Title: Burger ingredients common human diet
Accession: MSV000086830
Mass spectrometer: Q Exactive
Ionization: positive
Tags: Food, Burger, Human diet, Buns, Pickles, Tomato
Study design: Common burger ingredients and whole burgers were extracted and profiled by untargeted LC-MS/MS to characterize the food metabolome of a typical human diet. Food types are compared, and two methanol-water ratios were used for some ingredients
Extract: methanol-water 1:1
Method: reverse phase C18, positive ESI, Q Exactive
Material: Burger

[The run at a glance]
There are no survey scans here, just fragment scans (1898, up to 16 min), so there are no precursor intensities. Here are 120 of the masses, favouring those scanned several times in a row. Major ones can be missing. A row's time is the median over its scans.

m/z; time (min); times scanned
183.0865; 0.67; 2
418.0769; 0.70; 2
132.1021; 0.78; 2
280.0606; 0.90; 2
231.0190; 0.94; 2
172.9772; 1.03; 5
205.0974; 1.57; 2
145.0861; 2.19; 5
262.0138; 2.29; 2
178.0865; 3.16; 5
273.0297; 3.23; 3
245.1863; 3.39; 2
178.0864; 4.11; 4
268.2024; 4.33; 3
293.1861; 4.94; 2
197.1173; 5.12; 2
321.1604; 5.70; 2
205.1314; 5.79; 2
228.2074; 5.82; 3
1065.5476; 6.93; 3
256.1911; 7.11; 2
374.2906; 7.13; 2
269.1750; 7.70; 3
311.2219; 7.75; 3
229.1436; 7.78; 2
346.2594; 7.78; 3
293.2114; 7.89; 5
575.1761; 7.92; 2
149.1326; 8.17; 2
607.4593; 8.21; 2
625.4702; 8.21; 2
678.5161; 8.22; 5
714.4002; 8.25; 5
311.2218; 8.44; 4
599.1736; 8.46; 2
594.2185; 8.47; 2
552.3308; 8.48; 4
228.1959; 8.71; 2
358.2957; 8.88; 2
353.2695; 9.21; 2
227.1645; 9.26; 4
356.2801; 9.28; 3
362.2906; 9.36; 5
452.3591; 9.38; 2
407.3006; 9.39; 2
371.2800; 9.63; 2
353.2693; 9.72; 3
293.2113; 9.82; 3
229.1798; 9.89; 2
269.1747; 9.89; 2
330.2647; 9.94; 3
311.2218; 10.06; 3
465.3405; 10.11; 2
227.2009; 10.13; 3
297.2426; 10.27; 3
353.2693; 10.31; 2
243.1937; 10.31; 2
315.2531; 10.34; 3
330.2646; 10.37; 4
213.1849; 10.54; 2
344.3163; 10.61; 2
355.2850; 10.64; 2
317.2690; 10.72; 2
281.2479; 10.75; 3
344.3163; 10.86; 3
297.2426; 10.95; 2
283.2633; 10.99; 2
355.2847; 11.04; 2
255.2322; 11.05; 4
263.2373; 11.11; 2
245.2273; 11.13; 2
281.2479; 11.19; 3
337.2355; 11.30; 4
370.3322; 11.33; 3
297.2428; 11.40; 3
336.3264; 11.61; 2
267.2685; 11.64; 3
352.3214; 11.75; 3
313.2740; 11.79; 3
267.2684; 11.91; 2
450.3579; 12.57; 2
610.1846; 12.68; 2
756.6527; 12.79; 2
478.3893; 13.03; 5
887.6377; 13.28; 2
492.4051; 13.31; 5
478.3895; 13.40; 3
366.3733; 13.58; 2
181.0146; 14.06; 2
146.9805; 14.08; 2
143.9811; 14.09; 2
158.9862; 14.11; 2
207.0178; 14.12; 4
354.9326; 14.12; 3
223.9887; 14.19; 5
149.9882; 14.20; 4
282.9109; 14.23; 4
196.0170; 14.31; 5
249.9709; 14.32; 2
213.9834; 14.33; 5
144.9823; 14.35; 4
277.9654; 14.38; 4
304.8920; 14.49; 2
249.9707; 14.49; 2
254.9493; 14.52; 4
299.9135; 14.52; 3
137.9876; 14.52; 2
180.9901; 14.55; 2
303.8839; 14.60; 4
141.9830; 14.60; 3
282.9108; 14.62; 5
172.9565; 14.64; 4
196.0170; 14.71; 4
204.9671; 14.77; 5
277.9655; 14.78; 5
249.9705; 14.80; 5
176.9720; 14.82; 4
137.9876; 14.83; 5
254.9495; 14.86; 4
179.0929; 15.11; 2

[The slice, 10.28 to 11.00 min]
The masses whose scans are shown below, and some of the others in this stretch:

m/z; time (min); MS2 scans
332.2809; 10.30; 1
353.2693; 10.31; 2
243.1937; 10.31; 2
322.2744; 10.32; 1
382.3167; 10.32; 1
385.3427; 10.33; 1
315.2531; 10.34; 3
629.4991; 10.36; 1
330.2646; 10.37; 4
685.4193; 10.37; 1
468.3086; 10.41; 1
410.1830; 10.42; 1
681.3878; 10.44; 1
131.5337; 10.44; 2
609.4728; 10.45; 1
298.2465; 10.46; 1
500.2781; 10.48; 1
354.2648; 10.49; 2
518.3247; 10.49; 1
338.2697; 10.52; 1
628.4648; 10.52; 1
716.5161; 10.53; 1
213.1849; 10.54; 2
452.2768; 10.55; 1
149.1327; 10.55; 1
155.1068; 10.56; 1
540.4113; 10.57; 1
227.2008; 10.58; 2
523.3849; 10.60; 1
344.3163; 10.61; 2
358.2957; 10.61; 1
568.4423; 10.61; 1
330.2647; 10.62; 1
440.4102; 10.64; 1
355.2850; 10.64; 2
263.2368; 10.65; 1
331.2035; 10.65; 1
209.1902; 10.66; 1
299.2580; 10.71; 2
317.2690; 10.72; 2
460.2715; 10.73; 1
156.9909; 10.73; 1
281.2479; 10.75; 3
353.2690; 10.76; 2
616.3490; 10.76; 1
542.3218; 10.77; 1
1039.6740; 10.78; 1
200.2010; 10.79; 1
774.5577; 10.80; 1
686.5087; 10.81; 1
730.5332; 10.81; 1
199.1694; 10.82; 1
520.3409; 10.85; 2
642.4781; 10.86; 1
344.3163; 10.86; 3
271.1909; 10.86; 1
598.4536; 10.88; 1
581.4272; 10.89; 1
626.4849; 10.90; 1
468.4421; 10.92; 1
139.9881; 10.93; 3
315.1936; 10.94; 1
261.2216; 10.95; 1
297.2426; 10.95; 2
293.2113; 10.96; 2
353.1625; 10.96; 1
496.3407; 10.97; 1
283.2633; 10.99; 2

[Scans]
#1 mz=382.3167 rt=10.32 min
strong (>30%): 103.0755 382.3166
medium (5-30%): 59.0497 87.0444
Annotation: Best ion formula, uncertain: C19H44NO6+. Confidence 0.59.
Annotated peaks: 59.0497 C3H7O+ | 87.0444 C4H7O2+ | 103.0755 C5H11O2+ | 382.3166 precursor
Chance of each structure for C19H40O6 [M+NH4]+: 0.40 CCCCCCCCOCCOCCOCCOCCOCCOC | 0.60 something else

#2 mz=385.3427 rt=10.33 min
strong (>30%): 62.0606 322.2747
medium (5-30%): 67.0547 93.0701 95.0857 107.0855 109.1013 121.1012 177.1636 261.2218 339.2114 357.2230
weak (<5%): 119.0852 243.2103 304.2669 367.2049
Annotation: Best ion formula, uncertain: C22H45N2O3+. This ion alone may not settle the call. Confidence 0.72.
Annotated peaks: 62.0606 C2H8NO+ | 67.0547 C5H7+ | 93.0701 C7H9+ | 95.0857 C7H11+ | 107.0855 C8H11+ | 109.1013 C8H13+ | 119.0852 C9H11+ | 121.1012 C9H13+ | 177.1636 C13H21+ | 322.2747 C20H36NO2+

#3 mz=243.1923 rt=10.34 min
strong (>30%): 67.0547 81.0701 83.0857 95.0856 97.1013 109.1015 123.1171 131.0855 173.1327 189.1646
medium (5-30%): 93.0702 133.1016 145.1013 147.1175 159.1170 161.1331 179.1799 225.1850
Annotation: No annotation.

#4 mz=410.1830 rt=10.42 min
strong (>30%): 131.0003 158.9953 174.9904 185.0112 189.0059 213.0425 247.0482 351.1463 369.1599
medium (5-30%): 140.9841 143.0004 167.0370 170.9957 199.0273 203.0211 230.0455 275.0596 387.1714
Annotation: Reads as metal adduct ion. Confidence 0.63.

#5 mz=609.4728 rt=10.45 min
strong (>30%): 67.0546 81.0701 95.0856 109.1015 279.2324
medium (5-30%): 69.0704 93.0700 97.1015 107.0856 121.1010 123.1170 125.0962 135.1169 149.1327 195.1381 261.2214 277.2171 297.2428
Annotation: Best ion formula, uncertain: C36H65O7+. This ion alone may not settle the call. Confidence 0.55.
Annotated peaks: 67.0546 C5H7+ | 69.0704 C5H9+ | 81.0701 C6H9+ | 93.0700 C7H9+ | 95.0856 C7H11+ | 97.1015 C7H13+ | 107.0856 C8H11+ | 109.1015 C8H13+ | 121.1010 C9H13+ | 123.1170 C9H15+ | 125.0962 C8H13O+ | 135.1169 C10H15+ | 149.1327 C11H17+ | 195.1381 C12H19O2+ | 261.2214 C18H29O+ | 277.2171 C18H29O2+ | 279.2324 C18H31O2+ | 297.2428 C18H33O3+

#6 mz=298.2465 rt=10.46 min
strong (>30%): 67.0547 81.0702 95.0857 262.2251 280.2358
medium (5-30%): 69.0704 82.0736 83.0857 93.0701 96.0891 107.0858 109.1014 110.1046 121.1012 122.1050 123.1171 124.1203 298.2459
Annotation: Ion formula C18H33O3+; adduct and structure open. The selected precursor is its M+1 isotope peak. Confidence 0.97.

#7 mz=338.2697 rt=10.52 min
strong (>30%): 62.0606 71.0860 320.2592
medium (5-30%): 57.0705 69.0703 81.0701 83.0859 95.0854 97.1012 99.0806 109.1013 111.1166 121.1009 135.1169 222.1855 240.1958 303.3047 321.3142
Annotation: Tentatively the lipid NAE 18:3;O (C20H35NO3, [M+H]+). Confidence 0.68.
Annotated peaks: 57.0705 C4H9+ | 62.0606 C2H8NO+ | 69.0703 C5H9+ | 71.0860 C5H11+ | 81.0701 C6H9+ | 83.0859 C6H11+ | 95.0854 C7H11+ | 97.1012 C7H13+ | 99.0806 C6H11O+ | 109.1013 C8H13+ | 111.1166 C8H15+ | 121.1009 C9H13+ | 135.1169 C10H15+ | 222.1855 C14H24NO+ | 240.1958 C14H26NO2+ | 320.2592 C20H34NO2+

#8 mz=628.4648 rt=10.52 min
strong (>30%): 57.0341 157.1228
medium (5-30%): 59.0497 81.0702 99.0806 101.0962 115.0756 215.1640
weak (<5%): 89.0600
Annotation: Ion C31H66NO11+, likely [M+NH4]+ of C31H62O11; structure open. Confidence 0.84.
Annotated peaks: 57.0341 C3H5O+ | 59.0497 C3H7O+ | 81.0702 C6H9+ | 89.0600 C4H9O2+ | 99.0806 C6H11O+ | 101.0962 C6H13O+ | 115.0756 C6H11O2+ | 157.1228 C9H17O2+ | 215.1640 C12H23O3+

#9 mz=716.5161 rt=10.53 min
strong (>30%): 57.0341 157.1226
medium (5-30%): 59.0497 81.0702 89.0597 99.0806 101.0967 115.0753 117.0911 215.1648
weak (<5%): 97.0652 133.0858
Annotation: Best ion formula, uncertain: C35H74NO13+. Confidence 0.66.
Annotated peaks: 57.0341 C3H5O+ | 59.0497 C3H7O+ | 81.0702 C6H9+ | 89.0597 C4H9O2+ | 97.0652 C6H9O+ | 99.0806 C6H11O+ | 101.0967 C6H13O+ | 115.0753 C6H11O2+ | 117.0911 C6H13O2+ | 133.0858 C6H13O3+ | 157.1226 C9H17O2+ | 215.1648 C12H23O3+

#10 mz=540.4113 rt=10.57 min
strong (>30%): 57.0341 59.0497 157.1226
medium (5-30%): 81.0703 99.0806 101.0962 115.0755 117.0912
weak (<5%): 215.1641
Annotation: Ion C27H58NO9+, likely [M+NH4]+ of C27H54O9; structure open. Confidence 0.90. Likely class: Organooxygen compounds.
Annotated peaks: 57.0341 C3H5O+ | 59.0497 C3H7O+ | 81.0703 C6H9+ | 99.0806 C6H11O+ | 101.0962 C6H13O+ | 115.0755 C6H11O2+ | 117.0912 C6H13O2+ | 157.1226 C9H17O2+ | 215.1641 C12H23O3+
Chance of each structure for C27H54O9 [M+NH4]+: 0.19 C=CCOCC(C)OCC(C)OCC(C)OCC(C)OCC(C)OCC(C)OCC(C)OCC(C)O (in silico) | 0.03 C=CCOC(C)COC(C)COC(C)COC(C)COC(C)COC(C)COC(C)COC(C)CO (in silico) | 0.78 something else

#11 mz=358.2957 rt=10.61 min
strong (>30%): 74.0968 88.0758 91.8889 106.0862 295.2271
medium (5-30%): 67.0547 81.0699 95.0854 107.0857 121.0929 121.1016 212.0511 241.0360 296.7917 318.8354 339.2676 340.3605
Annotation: Best ion formula, uncertain: C20H40NO4+. Confidence 0.79.
Annotated peaks: 67.0547 C5H7+ | 74.0968 C4H12N+ | 81.0699 C6H9+ | 88.0758 C4H10NO+ | 95.0854 C7H11+ | 106.0862 C4H12NO2+ | 107.0857 C8H11+ | 121.1016 C9H13+ | 295.2271 C18H31O3+

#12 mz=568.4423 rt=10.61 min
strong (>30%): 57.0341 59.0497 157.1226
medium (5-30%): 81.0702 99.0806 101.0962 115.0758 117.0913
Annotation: Ion C29H62NO9+, likely [M+NH4]+ of C29H58O9; structure open. Confidence 0.88.
Annotated peaks: 57.0341 C3H5O+ | 59.0497 C3H7O+ | 81.0702 C6H9+ | 99.0806 C6H11O+ | 101.0962 C6H13O+ | 115.0758 C6H11O2+ | 117.0913 C6H13O2+ | 157.1226 C9H17O2+

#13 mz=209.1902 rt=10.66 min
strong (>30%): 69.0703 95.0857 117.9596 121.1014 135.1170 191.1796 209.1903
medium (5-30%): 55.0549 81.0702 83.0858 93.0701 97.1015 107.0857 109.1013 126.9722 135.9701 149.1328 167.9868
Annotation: Ion formula C14H25O+; adduct and structure open. Confidence 1.00.
Annotated peaks: 55.0549 C4H7+ | 69.0703 C5H9+ | 81.0702 C6H9+ | 83.0858 C6H11+ | 93.0701 C7H9+ | 95.0857 C7H11+ | 97.1015 C7H13+ | 107.0857 C8H11+ | 109.1013 C8H13+ | 121.1014 C9H13+ | 135.1170 C10H15+ | 149.1328 C11H17+ | 191.1796 C14H23+ | 209.1903 precursor

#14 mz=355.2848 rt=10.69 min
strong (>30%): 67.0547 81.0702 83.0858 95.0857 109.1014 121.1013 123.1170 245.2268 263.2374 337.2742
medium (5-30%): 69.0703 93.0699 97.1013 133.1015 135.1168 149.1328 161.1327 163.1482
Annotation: Ion C21H39O4+, likely [M+H]+ of C21H38O4; structure open. Confidence 0.97.
Annotated peaks: 67.0547 C5H7+ | 69.0703 C5H9+ | 81.0702 C6H9+ | 83.0858 C6H11+ | 93.0699 C7H9+ | 95.0857 C7H11+ | 97.1013 C7H13+ | 109.1014 C8H13+ | 121.1013 C9H13+ | 123.1170 C9H15+ | 133.1015 C10H13+ | 135.1168 C10H15+ | 149.1328 C11H17+ | 161.1327 C12H17+ | 163.1482 C12H19+ | 245.2268 C18H29+ | 263.2374 C18H31O+ | 337.2742 C21H37O3+

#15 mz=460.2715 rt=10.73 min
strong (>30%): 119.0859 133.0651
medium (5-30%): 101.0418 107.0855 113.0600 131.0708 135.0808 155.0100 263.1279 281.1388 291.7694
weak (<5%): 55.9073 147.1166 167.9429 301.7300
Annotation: Best ion formula, uncertain: C26H38NO6+. Confidence 0.84.
Annotated peaks: 107.0855 C8H11+ | 113.0600 C6H9O2+ | 119.0859 C9H11+ | 131.0708 C6H11O3+ | 133.0651 C9H9O+ | 135.0808 C9H11O+ | 147.1166 C11H15+ | 263.1279 C15H19O4+ | 281.1388 C15H21O5+

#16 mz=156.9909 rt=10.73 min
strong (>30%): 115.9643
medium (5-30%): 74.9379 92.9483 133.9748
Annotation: Reads as inorganic or metal-containing ion. Confidence 0.80.

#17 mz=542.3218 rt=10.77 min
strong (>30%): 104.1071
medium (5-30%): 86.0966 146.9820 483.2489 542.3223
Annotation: Ion C26H50NNaO7P+, likely [M+Na]+ of C26H50NO7P; structure open. Confidence 0.97. Likely class: Glycerophospholipids.
Annotated peaks: 86.0966 C5H12N+ | 104.1071 C5H14NO+ | 146.9820 C2H5NaO4P+ | 483.2489 C23H41NaO7P+ | 542.3223 precursor

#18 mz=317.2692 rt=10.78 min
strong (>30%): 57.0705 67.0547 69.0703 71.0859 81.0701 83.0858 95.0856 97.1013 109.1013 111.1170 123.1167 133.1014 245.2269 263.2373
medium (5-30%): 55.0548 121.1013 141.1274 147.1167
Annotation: Tentative: 9,10-Dihydroxystearic acid (C18H36O4, [M+H]+), CCCCCCCCC(O)C(O)CCCCCCCC(=O)O, or a close isomer. Chain, branch and double-bond positions are not determined. (Lipids and lipid-like molecules > Fatty Acyls).
Annotated peaks: 55.0548 C4H7+ | 57.0705 C4H9+ | 67.0547 C5H7+ | 69.0703 C5H9+ | 71.0859 C5H11+ | 81.0701 C6H9+ | 83.0858 C6H11+ | 95.0856 C7H11+ | 97.1013 C7H13+ | 109.1013 C8H13+ | 263.2373 C18H31O+

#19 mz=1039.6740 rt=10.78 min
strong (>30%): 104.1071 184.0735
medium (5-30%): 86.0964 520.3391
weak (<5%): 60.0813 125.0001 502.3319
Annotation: Appears at about the same time as scan 17, and together they fit one molecule, C26H50NO7P, as [M+Na]+ there and [2M+H]+ here. So this ion is probably C52H101N2O14P2+.
Annotated peaks: 60.0813 C3H10N+ | 86.0964 C5H12N+ | 104.1071 C5H14NO+ | 125.0001 C2H6O4P+ | 184.0735 C5H15NO4P+ | 502.3319 C33H44NO3+

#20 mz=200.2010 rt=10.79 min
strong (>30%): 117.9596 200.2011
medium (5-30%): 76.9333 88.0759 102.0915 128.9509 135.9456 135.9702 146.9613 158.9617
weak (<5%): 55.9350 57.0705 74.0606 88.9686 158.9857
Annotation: Ion formula C12H26NO+; adduct and structure open.

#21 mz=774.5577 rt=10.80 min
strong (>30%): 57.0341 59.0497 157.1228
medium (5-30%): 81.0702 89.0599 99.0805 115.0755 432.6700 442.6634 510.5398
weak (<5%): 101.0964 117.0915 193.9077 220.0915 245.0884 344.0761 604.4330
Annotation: Best ion formula, uncertain: C38H80NO14+. Confidence 0.68.
Annotated peaks: 57.0341 C3H5O+ | 59.0497 C3H7O+ | 81.0702 C6H9+ | 89.0599 C4H9O2+ | 99.0805 C6H11O+ | 101.0964 C6H13O+ | 115.0755 C6H11O2+ | 117.0915 C6H13O2+ | 157.1228 C9H17O2+
Chance of each structure for C38H76O14 [M+NH4]+: 0.10 C=CCOC(C)COC(C)COC(C)COC(C)COC(C)COC(C)COC(C)COC(C)COC(C)COCCOCCOCCOCCO (in silico) | 0.04 C=CCOCC(C)OCC(C)OCC(C)OCC(C)OCC(C)OCC(C)OCC(C)OCC(C)OCC(C)OCCOCCOCCOCCO (in silico) | 0.86 something else

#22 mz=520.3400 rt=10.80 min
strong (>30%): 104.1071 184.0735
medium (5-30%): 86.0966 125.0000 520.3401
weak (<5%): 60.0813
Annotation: Comes out with scan 17, and the two masses fit one molecule, C26H50NO7P, as [M+Na]+ there and [M+H]+ here. Fragments are those of a lysophosphatidylcholine. Mass fits LPC 18:2, C26H50NO7P, as [M+H]+.
Annotated peaks: 60.0813 C3H10N+ | 86.0966 C5H12N+ | 104.1071 C5H14NO+ | 125.0000 C2H6O4P+ | 184.0735 C5H15NO4P+ | 520.3401 precursor

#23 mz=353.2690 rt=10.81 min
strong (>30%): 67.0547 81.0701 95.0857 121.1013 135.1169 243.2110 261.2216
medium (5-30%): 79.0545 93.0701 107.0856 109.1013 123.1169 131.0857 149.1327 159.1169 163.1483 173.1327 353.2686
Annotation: Tentatively the lipid MG 18:3 (C21H36O4, [M+H]+). Confidence 0.57.
Annotated peaks: 67.0547 C5H7+ | 79.0545 C6H7+ | 81.0701 C6H9+ | 93.0701 C7H9+ | 95.0857 C7H11+ | 107.0856 C8H11+ | 109.1013 C8H13+ | 121.1013 C9H13+ | 123.1169 C9H15+ | 131.0857 C10H11+ | 135.1169 C10H15+ | 149.1327 C11H17+ | 159.1169 C12H15+ | 163.1483 C12H19+ | 173.1327 C13H17+ | 243.2110 C18H27+ | 261.2216 C18H29O+ | 353.2686 precursor

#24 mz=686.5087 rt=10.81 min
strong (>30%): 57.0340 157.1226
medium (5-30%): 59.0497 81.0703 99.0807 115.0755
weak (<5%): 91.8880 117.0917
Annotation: Ion C34H72NO12+, likely [M+NH4]+ of C34H68O12; structure open. Confidence 0.86.
Annotated peaks: 57.0340 C3H5O+ | 59.0497 C3H7O+ | 81.0703 C6H9+ | 99.0807 C6H11O+ | 115.0755 C6H11O2+ | 117.0917 C6H13O2+ | 157.1226 C9H17O2+

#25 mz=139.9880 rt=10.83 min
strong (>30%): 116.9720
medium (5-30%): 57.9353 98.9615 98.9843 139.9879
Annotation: Reads as inorganic or metal-containing ion. Confidence 0.80.

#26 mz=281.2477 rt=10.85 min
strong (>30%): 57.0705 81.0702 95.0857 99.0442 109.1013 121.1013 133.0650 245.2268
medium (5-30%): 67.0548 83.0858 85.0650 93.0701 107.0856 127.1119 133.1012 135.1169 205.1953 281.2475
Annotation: Appears at about the same time as scan 18, and the two masses fit one molecule, C18H36O4, as [M+H]+ there and [M+H-2H2O]+ here. So this ion is probably C18H33O2+.
Annotated peaks: 57.0705 C4H9+ | 67.0548 C5H7+ | 81.0702 C6H9+ | 83.0858 C6H11+ | 85.0650 C5H9O+ | 93.0701 C7H9+ | 95.0857 C7H11+ | 99.0442 C5H7O2+ | 107.0856 C8H11+ | 109.1013 C8H13+ | 121.1013 C9H13+ | 127.1119 C8H15O+ | 133.1012 C10H13+ | 135.1169 C10H15+ | 205.1953 C15H25+ | 245.2268 C18H29+ | 281.2475 precursor

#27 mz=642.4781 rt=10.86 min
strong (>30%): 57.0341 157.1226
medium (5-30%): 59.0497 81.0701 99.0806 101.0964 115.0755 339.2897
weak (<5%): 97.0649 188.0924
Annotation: Ion C32H68NO11+, likely [M+NH4]+ of C32H64O11; structure open. Confidence 0.81. Likely class: Organooxygen compounds.
Annotated peaks: 57.0341 C3H5O+ | 59.0497 C3H7O+ | 81.0701 C6H9+ | 97.0649 C6H9O+ | 99.0806 C6H11O+ | 101.0964 C6H13O+ | 115.0755 C6H11O2+ | 157.1226 C9H17O2+ | 188.0924 C8H14NO4+ | 339.2897 C21H39O3+
Chance of each structure for C32H64O11 [M+NH4]+: 0.23 C=COC(C)COC(C)COC(C)COC(C)COC(C)COC(C)COC(C)COC(C)COC(C)COC(C)CO | 0.05 C=CCOC(C)COC(C)COC(C)COC(C)COC(C)COC(C)COC(C)COC(C)COC(C)COCCO (in silico) | 0.04 C=COCC(C)OCC(C)OCC(C)OCC(C)OCC(C)OCC(C)OCC(C)OCC(C)OCC(C)OCC(C)O (in silico) | 0.68 something else

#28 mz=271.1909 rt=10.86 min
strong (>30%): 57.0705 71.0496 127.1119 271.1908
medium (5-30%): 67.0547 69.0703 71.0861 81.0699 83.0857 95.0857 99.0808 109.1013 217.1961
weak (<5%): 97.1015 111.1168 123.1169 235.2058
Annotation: Best ion formula, uncertain: C15H27O4+.
Annotated peaks: 57.0705 C4H9+ | 67.0547 C5H7+ | 69.0703 C5H9+ | 71.0496 C4H7O+ | 71.0861 C5H11+ | 81.0699 C6H9+ | 83.0857 C6H11+ | 95.0857 C7H11+ | 97.1015 C7H13+ | 99.0808 C6H11O+ | 109.1013 C8H13+ | 111.1168 C8H15+ | 123.1169 C9H15+ | 127.1119 C8H15O+ | 271.1908 precursor

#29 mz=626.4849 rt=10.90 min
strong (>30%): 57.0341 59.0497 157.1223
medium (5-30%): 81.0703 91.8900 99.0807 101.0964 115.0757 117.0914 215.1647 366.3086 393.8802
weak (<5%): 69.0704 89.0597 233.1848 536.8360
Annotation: Best ion formula, uncertain: C32H68NO10+. Confidence 0.85. Likely class: Organooxygen compounds.
Annotated peaks: 57.0341 C3H5O+ | 59.0497 C3H7O+ | 69.0704 C5H9+ | 81.0703 C6H9+ | 89.0597 C4H9O2+ | 99.0807 C6H11O+ | 101.0964 C6H13O+ | 115.0757 C6H11O2+ | 117.0914 C6H13O2+ | 157.1223 C9H17O2+ | 215.1647 C12H23O3+
Chance of each structure for C32H64O10 [M+NH4]+: 0.08 C=CCOC(C)COC(C)COC(C)COC(C)COC(C)COC(C)COC(C)COC(C)COC(C)COCC (in silico) | 0.04 C=CCOCC(C)OCC(C)OCC(C)OCC(C)OCC(C)OCC(C)OCC(C)OCC(C)OCC(C)OCC (in silico) | 0.88 something else

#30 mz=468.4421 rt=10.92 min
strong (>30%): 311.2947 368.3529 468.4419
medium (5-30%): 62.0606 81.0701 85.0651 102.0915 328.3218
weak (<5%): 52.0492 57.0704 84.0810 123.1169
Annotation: [M+H]+ of C29H57NO3; probably CCCCCCCCCCCCCCCCCC(=O)OCCN1C(C)(C)CC(O)CC1(C)C or a near isomer. Confidence 0.72. Likely class: Fatty Acyls.
Annotated peaks: 57.0704 C4H9+ | 62.0606 C2H8NO+ | 81.0701 C6H9+ | 84.0810 C5H10N+ | 85.0651 C5H9O+ | 102.0915 C5H12NO+ | 123.1169 C9H15+ | 311.2947 C20H39O2+ | 328.3218 C20H42NO2+ | 368.3529 C23H46NO2+ | 468.4419 precursor

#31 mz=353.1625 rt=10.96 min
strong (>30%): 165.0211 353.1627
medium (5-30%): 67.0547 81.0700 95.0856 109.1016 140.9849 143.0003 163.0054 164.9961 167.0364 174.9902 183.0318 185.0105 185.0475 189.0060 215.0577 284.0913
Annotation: Reads as metal adduct ion. Confidence 0.63.

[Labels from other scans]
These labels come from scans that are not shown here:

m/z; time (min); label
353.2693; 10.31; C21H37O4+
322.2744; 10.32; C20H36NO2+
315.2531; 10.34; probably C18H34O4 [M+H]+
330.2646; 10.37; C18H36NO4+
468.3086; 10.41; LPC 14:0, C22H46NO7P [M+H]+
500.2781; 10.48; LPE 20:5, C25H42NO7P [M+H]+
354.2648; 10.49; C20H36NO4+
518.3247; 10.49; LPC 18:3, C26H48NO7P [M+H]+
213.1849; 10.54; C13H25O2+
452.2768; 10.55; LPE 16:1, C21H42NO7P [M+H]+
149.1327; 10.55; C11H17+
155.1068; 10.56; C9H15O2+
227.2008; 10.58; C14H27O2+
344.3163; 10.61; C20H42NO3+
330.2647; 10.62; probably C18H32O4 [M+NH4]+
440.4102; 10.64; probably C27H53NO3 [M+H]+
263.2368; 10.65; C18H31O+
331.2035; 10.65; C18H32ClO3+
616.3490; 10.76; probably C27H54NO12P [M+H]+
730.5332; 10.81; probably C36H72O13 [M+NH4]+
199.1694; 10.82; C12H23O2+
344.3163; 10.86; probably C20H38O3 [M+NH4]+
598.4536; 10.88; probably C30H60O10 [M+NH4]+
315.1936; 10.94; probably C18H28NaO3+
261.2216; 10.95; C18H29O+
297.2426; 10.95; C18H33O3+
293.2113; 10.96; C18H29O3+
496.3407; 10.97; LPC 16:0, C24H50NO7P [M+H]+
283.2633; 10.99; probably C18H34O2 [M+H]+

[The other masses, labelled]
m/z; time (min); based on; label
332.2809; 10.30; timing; probably [M+NH4]+ of the molecule that gives 315.2531 (C18H34O4)
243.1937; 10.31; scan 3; unlabelled
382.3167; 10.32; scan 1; tentatively C19H44NO6+
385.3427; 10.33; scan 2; tentatively C22H45N2O3+
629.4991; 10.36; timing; probably [2M+H]+ of the molecule that gives 315.2531 (C18H34O4)
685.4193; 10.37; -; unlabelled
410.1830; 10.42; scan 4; probably a metal adduct ion
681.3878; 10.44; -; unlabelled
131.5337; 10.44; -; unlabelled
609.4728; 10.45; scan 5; tentatively C36H65O7+
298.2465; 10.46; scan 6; perhaps an isotope peak of C18H33O3+
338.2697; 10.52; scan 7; tentatively NAE 18:3;O, C20H35NO3 [M+H]+
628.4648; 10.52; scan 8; probably C31H62O11 [M+NH4]+
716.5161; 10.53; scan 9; tentatively C35H74NO13+
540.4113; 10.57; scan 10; probably C27H54O9 [M+NH4]+
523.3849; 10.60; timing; probably [M+H]+ of the molecule that gives 540.4113 (C27H54O9)
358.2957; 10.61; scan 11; tentatively C20H40NO4+
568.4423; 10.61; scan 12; probably C29H58O9 [M+NH4]+
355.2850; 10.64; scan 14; probably C21H38O4 [M+H]+
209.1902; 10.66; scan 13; C14H25O+
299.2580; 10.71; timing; probably [M+H-H2O]+ of the molecule that gives 317.2690 (tentatively 9,10-Dihydroxystearic acid or an isomer)
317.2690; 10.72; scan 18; tentatively 9,10-Dihydroxystearic acid or an isomer, C18H36O4 [M+H]+
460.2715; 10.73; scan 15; tentatively C26H38NO6+
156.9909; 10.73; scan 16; probably an inorganic or metal-containing ion
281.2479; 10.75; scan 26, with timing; probably [M+H-2H2O]+ of the molecule that gives 317.2690 (tentatively 9,10-Dihydroxystearic acid or an isomer)
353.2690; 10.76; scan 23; tentatively MG 18:3, C21H36O4 [M+H]+
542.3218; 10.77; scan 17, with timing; probably [M+Na]+ of the molecule that gives 520.3409 (LPC 18:2)
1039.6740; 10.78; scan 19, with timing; probably [2M+H]+ of the molecule that gives 520.3409 (LPC 18:2)
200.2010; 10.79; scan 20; probably C12H26NO+
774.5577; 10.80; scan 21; tentatively C38H80NO14+
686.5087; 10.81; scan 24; probably C34H68O12 [M+NH4]+
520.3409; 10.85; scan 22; LPC 18:2, C26H50NO7P [M+H]+
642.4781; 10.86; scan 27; probably C32H64O11 [M+NH4]+
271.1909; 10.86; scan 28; tentatively C15H27O4+
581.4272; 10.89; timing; probably [M+H]+ of the molecule that gives 598.4536 (C30H60O10)
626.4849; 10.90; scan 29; tentatively C32H68NO10+
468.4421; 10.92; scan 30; likely CCCCCCCCCCCCCCCCCC(=O)OCCN1C(C)(C)CC(O)CC1(C)C or an isomer, C29H57NO3 [M+H]+, usually a lab contaminant
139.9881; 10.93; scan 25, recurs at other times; probably an inorganic or metal-containing ion (perhaps background, or a peak's tail)
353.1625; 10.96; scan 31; probably a metal adduct ion

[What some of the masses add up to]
- At 10.34 min, 3 masses probably come from one molecule, C18H34O4: 315.2531 [M+H]+, 332.2809 [M+NH4]+ and 629.4991 [2M+H]+.
- At 10.57 min, 2 masses probably come from one molecule, C27H54O9: 540.4113 [M+NH4]+ and 523.3849 [M+H]+.
- At 10.72 min, 3 masses probably come from one molecule, tentatively 9,10-Dihydroxystearic acid or an isomer (C18H36O4): 317.2690 [M+H]+, 299.2580 [M+H-H2O]+ and 281.2479 [M+H-2H2O]+.
- At 10.85 min, 3 masses probably come from one molecule, LPC 18:2 (C26H50NO7P): 520.3409 [M+H]+, 542.3218 [M+Na]+ and 1039.6740 [2M+H]+.
- At 10.88 min, 2 masses probably come from one molecule, C30H60O10: 598.4536 [M+NH4]+ and 581.4272 [M+H]+.